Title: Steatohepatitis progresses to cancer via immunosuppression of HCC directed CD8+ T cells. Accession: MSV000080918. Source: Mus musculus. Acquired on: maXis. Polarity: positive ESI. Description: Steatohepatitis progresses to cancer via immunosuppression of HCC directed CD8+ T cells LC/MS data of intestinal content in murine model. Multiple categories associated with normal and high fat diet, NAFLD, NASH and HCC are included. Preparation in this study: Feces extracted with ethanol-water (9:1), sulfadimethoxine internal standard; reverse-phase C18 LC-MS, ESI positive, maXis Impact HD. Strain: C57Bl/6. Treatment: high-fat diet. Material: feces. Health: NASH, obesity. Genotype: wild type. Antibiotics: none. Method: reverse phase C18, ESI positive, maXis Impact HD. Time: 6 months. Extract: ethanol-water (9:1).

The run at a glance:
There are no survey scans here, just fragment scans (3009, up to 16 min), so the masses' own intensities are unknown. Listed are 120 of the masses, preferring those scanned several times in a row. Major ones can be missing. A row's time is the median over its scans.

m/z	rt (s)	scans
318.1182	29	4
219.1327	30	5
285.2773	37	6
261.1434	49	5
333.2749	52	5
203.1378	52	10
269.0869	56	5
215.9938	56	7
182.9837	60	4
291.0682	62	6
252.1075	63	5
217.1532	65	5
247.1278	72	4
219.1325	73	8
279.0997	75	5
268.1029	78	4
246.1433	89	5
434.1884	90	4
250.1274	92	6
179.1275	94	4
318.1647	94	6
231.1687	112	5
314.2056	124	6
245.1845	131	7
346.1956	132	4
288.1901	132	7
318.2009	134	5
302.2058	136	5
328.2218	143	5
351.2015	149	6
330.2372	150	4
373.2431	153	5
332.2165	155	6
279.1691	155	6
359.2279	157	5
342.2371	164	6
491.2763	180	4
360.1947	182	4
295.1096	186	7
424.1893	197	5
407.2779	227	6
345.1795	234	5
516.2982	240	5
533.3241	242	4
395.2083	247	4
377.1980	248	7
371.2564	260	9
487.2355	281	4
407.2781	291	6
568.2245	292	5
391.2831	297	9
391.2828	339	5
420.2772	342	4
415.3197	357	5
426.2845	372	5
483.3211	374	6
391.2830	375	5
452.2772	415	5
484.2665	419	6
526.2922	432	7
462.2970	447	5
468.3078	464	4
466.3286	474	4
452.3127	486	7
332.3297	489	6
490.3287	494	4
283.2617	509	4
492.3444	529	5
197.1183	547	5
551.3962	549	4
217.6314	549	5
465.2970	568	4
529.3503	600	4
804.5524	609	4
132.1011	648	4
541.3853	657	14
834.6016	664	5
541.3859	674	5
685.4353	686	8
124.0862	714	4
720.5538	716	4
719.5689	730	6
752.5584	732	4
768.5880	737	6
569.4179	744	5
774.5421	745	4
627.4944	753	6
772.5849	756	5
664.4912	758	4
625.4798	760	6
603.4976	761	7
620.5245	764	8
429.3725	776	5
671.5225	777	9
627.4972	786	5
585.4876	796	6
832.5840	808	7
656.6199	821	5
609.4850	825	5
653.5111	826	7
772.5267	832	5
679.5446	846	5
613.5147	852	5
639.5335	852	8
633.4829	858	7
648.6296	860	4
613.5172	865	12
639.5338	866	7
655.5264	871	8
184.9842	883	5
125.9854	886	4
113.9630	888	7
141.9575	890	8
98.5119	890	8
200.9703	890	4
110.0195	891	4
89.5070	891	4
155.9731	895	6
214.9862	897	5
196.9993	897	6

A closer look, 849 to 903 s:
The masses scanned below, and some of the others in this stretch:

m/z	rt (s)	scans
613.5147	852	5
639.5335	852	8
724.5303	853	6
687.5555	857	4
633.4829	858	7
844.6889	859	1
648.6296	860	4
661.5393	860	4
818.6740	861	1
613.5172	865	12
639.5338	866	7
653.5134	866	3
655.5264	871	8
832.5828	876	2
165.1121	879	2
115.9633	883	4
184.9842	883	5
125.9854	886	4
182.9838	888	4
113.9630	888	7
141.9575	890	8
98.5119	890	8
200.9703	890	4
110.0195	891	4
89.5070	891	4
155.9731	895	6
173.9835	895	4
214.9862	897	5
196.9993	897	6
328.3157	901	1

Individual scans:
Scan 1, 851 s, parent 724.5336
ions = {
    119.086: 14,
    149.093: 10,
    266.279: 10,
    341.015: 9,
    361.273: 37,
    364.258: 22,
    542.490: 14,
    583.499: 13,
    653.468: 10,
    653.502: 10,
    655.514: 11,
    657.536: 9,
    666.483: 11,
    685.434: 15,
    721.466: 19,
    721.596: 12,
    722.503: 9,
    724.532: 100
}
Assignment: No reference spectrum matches. No formula scored well. Low-mass fragments fit 119.086 C9H11+.

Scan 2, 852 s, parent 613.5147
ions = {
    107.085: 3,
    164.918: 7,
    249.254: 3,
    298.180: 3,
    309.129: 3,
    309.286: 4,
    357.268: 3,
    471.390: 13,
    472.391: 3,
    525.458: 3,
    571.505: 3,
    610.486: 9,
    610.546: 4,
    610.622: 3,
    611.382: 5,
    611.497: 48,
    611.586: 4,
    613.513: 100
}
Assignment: Tentative composition C40H69O4+. A better scan would help confirm this.

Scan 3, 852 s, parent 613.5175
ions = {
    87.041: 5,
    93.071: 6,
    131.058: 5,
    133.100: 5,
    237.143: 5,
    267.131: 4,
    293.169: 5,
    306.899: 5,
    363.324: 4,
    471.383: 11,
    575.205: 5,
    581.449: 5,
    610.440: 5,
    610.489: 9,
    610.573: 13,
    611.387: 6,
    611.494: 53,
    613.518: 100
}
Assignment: Tentative composition C40H69O4+.

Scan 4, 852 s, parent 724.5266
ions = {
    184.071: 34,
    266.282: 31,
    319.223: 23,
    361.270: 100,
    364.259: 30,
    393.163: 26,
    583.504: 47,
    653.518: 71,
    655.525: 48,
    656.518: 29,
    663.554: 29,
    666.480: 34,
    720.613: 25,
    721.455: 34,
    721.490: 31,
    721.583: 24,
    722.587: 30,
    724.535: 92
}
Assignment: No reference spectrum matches. Formula candidates: C41H75NO7P+, score 0.50. The first would be C41H74NO7P as [M+H]+. Under C41H75NO7P+: fragments: 666.480 C38H69NO6P+, 583.504 C39H67O3+, 361.270 C23H37O3+, 319.223 C20H31O3+, 266.282 C18H36N+. Losses from the precursor: C2H8NO4P to 583.504.

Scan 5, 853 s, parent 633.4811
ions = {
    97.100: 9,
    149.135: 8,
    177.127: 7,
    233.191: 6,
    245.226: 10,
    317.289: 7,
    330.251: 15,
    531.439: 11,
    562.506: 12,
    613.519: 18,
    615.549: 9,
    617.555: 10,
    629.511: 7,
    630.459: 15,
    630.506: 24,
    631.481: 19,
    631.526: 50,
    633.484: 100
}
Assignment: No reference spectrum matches. No formula scored well. Low-mass fragments fit 97.100 C7H13+.

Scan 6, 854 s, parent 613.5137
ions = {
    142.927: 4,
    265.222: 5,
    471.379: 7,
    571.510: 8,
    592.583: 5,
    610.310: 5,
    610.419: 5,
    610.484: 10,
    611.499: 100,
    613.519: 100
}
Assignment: Tentative composition C40H69O4+. A better scan would help confirm this.

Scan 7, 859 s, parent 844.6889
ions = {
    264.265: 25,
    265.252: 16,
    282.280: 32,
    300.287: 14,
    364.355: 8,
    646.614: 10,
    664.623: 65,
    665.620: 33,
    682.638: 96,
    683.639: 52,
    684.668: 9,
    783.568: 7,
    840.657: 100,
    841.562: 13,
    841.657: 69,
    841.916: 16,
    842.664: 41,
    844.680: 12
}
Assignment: Composition C48H94NO10+; not identified further.

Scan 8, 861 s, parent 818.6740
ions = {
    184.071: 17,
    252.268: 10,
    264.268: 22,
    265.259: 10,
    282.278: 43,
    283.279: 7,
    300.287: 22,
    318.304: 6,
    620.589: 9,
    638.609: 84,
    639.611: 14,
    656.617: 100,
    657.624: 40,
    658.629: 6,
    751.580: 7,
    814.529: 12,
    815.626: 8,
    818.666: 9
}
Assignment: C46H92NO10+; most likely C46H91NO10 as [M+H]+. No structure assigned. Estimated probability 0.95. Class: Sphingolipids.
Peak formulas, by exact mass: 252.268 C17H34N+; 264.268 C18H34N+; 282.278 C18H36NO+; 300.287 C18H38NO2+; 638.609 C40H80NO4+; 656.617 C40H82NO5+; 818.666 C46H92NO10+ (precursor)

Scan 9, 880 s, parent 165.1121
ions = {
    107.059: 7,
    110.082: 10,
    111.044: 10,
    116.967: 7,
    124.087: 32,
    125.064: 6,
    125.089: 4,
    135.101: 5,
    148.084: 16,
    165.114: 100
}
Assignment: Tentative composition C8H13N4+. A better scan would help confirm this.

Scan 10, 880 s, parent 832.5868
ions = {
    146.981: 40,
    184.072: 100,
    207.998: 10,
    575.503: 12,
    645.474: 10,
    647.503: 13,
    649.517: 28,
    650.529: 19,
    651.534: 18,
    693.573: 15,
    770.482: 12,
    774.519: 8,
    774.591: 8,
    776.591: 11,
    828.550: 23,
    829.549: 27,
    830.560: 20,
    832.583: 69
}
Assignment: C48H83NO8P+; most likely C48H82NO8P as [M+H]+. No structure assigned. Estimated probability 0.88. Class: Glycerophospholipids.
Peak formulas, by exact mass: 184.072 C5H15NO4P+; 207.998 C5H7NO6P+; 575.503 C37H67O4+; 776.591 C46H83NO6P+ (C2O2 lost); 832.583 C48H83NO8P+ (precursor)

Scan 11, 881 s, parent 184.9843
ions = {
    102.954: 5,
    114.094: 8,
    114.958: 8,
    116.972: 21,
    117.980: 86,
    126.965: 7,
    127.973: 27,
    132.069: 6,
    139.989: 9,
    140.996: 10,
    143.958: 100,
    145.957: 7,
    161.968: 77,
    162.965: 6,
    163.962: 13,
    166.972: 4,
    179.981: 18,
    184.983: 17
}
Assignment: Reads as inorganic or metal-containing ion. Estimated probability 0.80.

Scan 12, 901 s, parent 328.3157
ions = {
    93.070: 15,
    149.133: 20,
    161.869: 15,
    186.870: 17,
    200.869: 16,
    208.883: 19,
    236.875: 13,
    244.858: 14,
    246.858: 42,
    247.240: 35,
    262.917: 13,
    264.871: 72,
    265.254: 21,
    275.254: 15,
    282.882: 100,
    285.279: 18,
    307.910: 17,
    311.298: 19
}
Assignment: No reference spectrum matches. No formula scored well. Low-mass fragments fit 93.070 C7H9+.

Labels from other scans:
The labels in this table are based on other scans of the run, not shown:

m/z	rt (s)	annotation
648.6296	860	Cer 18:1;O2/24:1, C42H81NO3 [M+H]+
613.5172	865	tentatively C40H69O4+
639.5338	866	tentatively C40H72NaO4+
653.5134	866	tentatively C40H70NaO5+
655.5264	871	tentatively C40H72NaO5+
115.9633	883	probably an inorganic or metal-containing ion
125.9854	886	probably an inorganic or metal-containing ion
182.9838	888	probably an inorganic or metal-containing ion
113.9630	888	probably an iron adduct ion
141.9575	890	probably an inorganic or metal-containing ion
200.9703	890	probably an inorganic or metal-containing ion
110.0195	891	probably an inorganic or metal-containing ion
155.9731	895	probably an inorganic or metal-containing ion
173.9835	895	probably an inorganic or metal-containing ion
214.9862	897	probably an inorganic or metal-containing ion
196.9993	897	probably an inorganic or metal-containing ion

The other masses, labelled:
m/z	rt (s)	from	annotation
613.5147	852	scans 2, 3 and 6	tentatively C40H69O4+
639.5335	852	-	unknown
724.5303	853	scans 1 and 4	unknown
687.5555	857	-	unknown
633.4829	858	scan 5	unknown
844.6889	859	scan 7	probably C48H94NO10+
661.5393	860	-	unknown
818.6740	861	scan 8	probably C46H91NO10 [M+H]+
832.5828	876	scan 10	probably C48H82NO8P [M+H]+
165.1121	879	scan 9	tentatively C8H13N4+
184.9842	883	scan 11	probably an inorganic or metal-containing ion
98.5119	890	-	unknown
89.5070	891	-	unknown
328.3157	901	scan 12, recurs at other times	unknown (perhaps background, or a peak's tail)